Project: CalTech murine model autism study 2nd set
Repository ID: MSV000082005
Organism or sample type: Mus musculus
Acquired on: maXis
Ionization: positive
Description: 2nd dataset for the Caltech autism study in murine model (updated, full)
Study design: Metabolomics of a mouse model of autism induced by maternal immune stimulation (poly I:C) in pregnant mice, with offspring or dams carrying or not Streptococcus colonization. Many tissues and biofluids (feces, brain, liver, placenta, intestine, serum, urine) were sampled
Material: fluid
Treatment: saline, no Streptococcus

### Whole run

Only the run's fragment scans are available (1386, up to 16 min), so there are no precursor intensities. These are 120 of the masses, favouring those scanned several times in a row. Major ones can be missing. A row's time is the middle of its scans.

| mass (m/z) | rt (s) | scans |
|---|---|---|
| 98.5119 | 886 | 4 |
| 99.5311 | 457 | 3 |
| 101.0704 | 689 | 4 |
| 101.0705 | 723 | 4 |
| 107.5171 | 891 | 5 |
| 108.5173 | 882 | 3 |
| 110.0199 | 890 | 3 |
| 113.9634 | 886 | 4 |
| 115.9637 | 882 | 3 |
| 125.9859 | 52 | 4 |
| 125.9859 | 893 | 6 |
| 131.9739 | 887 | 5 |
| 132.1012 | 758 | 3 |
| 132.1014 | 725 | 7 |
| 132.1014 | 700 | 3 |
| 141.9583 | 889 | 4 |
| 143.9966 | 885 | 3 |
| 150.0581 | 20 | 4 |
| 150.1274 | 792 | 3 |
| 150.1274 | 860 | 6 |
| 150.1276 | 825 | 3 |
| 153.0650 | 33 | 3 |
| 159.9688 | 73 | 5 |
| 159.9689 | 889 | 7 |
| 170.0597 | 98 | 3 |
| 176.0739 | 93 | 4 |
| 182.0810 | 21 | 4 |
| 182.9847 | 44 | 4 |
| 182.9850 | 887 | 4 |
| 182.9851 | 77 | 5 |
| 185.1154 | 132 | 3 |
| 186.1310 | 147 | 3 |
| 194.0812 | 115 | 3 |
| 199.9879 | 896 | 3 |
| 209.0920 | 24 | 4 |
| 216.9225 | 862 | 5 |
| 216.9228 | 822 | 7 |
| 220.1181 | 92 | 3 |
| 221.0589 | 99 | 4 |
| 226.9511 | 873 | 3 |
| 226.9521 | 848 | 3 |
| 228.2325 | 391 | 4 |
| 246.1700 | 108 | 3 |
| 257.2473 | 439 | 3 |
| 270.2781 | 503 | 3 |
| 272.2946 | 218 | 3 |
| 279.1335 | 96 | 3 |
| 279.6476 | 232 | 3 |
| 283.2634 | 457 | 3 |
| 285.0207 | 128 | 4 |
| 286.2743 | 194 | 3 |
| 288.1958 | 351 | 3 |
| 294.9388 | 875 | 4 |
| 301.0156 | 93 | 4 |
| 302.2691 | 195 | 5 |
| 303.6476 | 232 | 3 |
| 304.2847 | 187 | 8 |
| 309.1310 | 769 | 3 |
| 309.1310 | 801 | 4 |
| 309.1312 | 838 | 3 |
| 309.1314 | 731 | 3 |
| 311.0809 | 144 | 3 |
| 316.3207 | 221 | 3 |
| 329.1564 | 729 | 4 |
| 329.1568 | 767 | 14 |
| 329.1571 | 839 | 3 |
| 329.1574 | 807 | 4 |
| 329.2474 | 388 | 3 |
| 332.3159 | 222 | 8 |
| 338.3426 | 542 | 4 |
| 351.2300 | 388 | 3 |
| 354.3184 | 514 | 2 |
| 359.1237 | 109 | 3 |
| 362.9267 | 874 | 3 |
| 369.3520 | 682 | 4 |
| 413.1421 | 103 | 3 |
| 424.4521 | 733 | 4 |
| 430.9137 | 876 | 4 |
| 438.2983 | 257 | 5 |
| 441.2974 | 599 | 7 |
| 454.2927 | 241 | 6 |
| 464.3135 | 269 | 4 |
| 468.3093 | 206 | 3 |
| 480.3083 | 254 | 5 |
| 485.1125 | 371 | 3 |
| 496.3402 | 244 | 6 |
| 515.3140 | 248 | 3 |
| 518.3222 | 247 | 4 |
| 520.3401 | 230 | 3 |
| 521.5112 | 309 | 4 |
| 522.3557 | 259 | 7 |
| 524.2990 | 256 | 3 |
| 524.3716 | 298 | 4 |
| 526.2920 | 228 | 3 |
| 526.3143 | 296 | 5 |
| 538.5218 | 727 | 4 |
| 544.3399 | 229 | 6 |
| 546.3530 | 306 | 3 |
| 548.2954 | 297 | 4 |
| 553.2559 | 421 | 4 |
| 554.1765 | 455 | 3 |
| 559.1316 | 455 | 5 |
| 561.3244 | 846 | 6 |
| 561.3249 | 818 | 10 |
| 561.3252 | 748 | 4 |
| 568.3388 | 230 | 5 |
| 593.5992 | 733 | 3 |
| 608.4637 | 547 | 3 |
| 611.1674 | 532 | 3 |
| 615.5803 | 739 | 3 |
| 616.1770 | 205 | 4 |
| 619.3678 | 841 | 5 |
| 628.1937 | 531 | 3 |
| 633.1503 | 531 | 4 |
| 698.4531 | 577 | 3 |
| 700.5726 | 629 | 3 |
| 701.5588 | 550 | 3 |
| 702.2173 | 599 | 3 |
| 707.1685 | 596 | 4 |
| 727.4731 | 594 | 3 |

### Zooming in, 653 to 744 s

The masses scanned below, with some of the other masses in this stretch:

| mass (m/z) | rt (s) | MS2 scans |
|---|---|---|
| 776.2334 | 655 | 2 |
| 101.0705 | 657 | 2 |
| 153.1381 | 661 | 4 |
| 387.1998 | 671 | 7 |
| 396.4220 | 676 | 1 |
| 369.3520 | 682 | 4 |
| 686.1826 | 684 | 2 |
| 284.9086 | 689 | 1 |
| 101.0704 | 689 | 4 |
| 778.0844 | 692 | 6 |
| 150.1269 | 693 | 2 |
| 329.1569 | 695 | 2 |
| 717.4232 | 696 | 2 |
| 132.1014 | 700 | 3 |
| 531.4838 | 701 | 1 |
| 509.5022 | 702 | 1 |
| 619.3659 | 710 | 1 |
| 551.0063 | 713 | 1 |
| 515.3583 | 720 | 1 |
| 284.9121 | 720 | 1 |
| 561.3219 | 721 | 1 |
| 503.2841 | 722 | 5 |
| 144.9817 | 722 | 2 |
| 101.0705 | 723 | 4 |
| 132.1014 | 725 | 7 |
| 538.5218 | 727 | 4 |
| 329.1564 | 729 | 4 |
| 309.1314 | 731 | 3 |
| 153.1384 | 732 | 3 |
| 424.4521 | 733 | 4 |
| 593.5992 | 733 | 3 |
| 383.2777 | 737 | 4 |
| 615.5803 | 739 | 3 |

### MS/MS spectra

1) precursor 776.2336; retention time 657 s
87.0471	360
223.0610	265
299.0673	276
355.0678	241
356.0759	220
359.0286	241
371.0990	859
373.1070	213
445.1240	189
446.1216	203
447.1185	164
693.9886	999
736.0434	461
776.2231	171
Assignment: Reads as siloxane background ion. This scan alone may not settle the call. Estimated probability 0.93.

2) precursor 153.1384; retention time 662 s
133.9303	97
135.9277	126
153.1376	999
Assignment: Best ion formula, uncertain: C9H17N2+. This scan alone may not settle the call.

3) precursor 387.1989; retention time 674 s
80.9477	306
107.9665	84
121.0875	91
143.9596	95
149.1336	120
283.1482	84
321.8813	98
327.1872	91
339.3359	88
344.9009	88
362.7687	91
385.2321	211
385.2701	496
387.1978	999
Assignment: Small ions: 149.1336 C11H17+. No formula scored well. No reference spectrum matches.

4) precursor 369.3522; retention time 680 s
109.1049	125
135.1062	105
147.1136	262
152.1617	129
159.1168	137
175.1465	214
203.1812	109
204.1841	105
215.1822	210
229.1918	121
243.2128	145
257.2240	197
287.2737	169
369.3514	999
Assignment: Best ion formula, uncertain: C27H45+.

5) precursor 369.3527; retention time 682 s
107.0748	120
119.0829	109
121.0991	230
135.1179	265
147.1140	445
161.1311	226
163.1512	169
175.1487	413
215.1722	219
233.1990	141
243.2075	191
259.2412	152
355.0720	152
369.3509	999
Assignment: Best ion formula, uncertain: C27H45+.

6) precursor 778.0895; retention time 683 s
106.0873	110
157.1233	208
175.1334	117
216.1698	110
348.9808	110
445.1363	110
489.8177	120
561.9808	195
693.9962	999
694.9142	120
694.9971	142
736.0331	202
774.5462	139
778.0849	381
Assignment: Small ions: 157.1233 C9H17O2+, 106.0873 C4H12NO2+. No formula scored well. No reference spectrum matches.

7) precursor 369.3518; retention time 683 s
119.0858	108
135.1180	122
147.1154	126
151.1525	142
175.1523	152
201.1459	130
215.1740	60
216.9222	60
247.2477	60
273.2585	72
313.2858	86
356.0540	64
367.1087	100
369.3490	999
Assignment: The ion is C27H45+. This scan alone may not settle the call.

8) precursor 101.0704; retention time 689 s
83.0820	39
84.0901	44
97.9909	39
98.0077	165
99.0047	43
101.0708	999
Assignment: Best ion formula, uncertain: C4H9N2O+. This scan alone may not settle the call.

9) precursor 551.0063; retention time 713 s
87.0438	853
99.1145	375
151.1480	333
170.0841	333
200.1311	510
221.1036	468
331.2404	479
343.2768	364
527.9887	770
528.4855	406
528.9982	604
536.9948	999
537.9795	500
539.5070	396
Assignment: Small ions: 151.1480 C11H19+, 87.0438 C4H7O2+. No formula scored well. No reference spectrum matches.

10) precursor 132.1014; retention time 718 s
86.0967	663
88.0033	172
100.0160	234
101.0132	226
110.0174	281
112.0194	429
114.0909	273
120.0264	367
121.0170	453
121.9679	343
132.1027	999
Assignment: Mass differences fit H2O to 114.0909, CH2O2 to 86.0967. Likely formula C6H13NO2 ([M+H]+, ion C6H14NO2+). Much of the strong signal is not assigned to this ion.

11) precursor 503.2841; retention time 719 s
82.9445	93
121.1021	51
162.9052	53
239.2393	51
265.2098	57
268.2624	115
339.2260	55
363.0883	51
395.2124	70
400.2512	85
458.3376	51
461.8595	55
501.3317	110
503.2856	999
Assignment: Small ions: 121.1021 C9H13+. No formula scored well. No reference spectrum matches.

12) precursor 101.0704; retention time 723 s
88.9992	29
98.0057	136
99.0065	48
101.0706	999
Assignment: Best ion formula, uncertain: C4H9N2O+.

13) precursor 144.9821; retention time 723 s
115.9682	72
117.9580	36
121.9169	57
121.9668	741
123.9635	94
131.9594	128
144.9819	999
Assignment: Reads as inorganic or metal-containing ion. Estimated probability 0.80.

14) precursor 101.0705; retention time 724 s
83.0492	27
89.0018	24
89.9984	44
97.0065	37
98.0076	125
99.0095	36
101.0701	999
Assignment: Best ion formula, uncertain: C4H9N2O+. This scan alone may not settle the call.

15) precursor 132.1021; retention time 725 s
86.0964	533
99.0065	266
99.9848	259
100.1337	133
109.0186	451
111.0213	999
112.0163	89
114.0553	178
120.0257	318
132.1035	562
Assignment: Mass differences fit CH2O2 to 86.0964. The ion is C6H14NO2+. Much of the strong signal is not assigned to this ion.

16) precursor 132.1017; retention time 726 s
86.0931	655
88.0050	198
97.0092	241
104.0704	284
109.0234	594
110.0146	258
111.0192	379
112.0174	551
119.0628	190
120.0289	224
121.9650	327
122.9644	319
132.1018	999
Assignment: Mass differences fit C2H4 to 104.0704. The ion is C6H14NO2+. Much of the strong signal is not assigned to this ion.

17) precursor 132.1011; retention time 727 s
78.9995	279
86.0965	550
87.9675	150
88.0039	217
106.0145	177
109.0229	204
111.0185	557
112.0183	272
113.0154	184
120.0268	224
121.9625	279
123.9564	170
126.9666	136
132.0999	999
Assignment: Mass differences fit CH2O2 to 86.0965. Small ions: 86.0965 C5H12N+. No formula scored well. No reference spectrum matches.

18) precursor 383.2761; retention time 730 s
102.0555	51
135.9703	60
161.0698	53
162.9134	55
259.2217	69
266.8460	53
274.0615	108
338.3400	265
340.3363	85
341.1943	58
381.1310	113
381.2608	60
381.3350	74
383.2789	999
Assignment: Small ions: 102.0555 C4H8NO2+. No formula scored well. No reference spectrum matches.

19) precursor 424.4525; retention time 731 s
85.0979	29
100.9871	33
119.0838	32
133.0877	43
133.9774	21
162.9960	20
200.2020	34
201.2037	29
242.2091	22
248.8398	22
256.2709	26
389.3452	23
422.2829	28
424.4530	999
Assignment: Best ion formula, uncertain: C28H58NO+.

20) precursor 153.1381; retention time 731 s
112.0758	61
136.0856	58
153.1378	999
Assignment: Best ion formula, uncertain: C9H17N2+.

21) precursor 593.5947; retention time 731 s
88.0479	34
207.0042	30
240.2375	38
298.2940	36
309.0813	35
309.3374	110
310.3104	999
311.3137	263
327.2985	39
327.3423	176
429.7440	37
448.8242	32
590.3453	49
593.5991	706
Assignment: Best ion formula, uncertain: C38H77N2O2+. Estimated probability 0.56.
Chance of each structure for C38H76N2O2 [M+H]+: CCCCCCCCCCCCCCCCCC(=O)NCCNC(=O)CCCCCCCCCCCCCCCCC (0.39) | not listed (0.61)

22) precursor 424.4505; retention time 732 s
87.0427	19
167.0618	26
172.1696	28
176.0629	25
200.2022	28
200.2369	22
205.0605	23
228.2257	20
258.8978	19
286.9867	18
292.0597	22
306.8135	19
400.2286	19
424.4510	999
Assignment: Best ion formula, uncertain: C28H58NO+. This scan alone may not settle the call.

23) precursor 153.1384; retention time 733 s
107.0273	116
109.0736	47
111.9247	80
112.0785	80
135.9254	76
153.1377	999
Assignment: Best ion formula, uncertain: C9H17N2+. This scan alone may not settle the call.

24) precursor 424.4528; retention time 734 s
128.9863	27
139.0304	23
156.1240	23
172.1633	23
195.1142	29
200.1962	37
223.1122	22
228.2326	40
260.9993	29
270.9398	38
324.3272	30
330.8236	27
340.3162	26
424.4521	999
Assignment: Best ion formula, uncertain: C28H58NO+. This scan alone may not settle the call.

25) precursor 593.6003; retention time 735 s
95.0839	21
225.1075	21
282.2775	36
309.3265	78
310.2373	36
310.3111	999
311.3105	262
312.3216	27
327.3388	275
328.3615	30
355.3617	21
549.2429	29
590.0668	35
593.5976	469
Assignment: Ranked ion formulas (unconfirmed): C38H77N2O2+ 0.59. Top candidate: [M+H]+ of C38H76N2O2. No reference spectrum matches.

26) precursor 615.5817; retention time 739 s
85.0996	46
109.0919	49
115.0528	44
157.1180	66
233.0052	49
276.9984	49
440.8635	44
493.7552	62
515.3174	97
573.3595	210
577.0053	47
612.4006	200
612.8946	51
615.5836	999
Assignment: The ion is C38H76N2NaO2+. This ion alone may not settle the call.

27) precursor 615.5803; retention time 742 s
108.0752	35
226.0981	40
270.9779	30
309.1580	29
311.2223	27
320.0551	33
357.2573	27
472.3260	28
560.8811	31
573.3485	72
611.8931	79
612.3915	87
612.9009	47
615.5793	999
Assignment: The ion is C38H76N2NaO2+. This ion alone may not settle the call.

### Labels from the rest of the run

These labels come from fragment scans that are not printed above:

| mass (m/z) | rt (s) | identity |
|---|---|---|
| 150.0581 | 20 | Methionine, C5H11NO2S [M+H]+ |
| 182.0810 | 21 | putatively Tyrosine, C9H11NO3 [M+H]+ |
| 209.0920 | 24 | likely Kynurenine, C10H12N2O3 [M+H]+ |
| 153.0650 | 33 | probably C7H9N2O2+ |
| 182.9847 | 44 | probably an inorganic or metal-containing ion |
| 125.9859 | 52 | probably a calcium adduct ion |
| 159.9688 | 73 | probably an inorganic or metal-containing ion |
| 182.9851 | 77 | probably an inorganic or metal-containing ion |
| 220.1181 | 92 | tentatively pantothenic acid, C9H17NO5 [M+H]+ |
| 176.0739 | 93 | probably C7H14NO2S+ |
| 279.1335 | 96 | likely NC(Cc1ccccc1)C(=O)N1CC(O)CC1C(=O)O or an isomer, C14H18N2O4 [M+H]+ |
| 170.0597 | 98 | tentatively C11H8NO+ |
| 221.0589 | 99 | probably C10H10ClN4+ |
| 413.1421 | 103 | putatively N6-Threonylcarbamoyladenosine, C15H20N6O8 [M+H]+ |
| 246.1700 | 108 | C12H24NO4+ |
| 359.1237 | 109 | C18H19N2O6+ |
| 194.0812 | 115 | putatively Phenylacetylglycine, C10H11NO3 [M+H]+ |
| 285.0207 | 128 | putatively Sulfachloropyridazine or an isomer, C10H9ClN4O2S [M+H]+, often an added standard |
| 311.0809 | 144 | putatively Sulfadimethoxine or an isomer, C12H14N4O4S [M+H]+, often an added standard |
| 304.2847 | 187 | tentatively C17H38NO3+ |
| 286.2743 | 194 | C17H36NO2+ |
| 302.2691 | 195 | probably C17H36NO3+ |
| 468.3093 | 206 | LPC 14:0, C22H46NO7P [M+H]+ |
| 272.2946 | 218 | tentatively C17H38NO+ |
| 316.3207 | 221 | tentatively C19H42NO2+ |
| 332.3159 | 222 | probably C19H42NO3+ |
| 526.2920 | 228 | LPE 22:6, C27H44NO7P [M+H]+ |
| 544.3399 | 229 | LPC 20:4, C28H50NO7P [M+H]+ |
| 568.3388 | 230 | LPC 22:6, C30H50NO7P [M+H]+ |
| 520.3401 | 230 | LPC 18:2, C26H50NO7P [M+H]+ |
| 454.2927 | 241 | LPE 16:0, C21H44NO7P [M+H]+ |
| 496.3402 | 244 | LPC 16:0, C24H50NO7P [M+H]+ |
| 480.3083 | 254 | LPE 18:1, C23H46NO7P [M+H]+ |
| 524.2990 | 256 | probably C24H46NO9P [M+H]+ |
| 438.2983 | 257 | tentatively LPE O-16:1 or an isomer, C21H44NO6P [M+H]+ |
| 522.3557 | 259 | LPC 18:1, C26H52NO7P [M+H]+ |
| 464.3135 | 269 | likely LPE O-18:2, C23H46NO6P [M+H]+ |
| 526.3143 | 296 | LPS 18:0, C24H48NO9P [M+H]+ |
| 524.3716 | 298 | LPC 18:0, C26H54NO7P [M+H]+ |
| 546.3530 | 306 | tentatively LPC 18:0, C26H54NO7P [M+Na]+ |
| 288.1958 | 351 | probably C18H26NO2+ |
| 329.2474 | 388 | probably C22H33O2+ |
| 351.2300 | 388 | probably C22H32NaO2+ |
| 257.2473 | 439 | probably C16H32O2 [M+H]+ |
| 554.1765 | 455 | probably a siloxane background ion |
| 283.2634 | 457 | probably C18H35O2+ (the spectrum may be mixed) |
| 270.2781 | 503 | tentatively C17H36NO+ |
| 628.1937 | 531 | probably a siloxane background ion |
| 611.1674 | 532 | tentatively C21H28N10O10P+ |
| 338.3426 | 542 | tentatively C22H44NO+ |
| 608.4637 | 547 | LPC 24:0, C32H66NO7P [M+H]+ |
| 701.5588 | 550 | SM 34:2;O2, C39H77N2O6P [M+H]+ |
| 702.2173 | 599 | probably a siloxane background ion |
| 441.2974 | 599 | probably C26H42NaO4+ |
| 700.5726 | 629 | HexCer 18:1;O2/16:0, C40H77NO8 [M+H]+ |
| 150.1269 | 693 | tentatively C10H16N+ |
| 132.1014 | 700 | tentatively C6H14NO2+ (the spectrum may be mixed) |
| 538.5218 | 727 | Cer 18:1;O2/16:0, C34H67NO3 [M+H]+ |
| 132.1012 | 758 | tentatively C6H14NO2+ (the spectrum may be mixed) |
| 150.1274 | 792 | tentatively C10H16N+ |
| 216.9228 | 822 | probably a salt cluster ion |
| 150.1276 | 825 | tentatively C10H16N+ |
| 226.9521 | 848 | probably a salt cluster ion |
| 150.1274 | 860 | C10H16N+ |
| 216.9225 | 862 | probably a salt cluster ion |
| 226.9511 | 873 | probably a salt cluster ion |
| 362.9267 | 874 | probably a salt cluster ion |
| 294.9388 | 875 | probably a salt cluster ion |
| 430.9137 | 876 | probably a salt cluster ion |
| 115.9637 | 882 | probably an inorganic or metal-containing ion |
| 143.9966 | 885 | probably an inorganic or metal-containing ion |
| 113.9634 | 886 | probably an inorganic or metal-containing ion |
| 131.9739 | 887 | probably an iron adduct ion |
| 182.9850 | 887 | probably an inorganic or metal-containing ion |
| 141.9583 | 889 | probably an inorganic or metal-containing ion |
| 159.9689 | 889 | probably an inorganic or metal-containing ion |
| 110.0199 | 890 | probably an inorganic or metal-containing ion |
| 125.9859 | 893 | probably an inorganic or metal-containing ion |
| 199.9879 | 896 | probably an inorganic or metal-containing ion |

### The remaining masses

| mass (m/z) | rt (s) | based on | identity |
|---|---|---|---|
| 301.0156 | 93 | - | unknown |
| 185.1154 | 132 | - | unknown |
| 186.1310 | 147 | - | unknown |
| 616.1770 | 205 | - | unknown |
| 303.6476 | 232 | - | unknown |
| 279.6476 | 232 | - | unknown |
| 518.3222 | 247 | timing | probably [M+Na]+ of the molecule that gives 496.3402 (LPC 16:0) |
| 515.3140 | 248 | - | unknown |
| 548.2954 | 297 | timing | probably [M+Na]+ of the molecule that gives 526.3143 (LPS 18:0) |
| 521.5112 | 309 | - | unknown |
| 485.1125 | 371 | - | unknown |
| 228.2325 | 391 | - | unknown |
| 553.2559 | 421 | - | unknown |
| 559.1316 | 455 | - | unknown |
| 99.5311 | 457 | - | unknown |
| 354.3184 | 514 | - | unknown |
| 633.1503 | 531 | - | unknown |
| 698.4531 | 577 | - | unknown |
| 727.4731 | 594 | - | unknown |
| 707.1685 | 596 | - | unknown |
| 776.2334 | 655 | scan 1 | probably a siloxane background ion |
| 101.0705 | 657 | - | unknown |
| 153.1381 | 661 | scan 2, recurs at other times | tentatively C9H17N2+ (perhaps background, or a peak's tail) |
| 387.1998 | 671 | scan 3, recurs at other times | unknown (perhaps background, or a peak's tail) |
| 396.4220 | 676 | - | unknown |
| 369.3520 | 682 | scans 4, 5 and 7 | tentatively C27H45+ |
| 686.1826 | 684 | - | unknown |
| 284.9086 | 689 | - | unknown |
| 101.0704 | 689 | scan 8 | tentatively C4H9N2O+ |
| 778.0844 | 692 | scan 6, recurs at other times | unknown (perhaps background, or a peak's tail) |
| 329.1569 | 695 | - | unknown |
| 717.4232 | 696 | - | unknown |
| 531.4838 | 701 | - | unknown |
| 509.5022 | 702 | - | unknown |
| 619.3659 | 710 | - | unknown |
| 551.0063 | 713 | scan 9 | unknown |
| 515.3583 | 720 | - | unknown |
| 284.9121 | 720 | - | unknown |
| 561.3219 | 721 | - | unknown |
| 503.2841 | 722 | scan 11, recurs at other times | unknown (perhaps background, or a peak's tail) |
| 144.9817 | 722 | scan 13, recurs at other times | probably an inorganic or metal-containing ion (perhaps background, or a peak's tail) |
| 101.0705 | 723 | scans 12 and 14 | tentatively C4H9N2O+ |
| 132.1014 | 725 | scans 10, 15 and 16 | probably C6H13NO2 [M+H]+ (the spectrum may be mixed) |
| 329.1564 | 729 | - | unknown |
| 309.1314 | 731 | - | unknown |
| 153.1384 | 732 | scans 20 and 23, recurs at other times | tentatively C9H17N2+ (perhaps background, or a peak's tail) |
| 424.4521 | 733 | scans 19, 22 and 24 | tentatively C28H58NO+ |
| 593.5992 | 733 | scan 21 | tentatively C38H77N2O2+ |
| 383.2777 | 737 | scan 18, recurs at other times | unknown (perhaps background, or a peak's tail) |
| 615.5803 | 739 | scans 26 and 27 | probably C38H76N2NaO2+ |
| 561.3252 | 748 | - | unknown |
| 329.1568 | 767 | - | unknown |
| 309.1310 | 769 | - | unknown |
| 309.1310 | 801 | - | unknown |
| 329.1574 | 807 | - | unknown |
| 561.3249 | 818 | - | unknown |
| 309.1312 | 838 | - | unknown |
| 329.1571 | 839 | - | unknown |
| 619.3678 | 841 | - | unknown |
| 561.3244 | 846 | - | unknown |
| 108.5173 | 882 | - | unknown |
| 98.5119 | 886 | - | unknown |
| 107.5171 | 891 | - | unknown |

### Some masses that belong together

- At 244 s, 2 masses probably come from one molecule, LPC 16:0 (C24H50NO7P): 496.3402 [M+H]+ and 518.3222 [M+Na]+.
- At 296 s, 2 masses probably come from one molecule, LPS 18:0 (C24H48NO9P): 526.3143 [M+H]+ and 548.2954 [M+Na]+.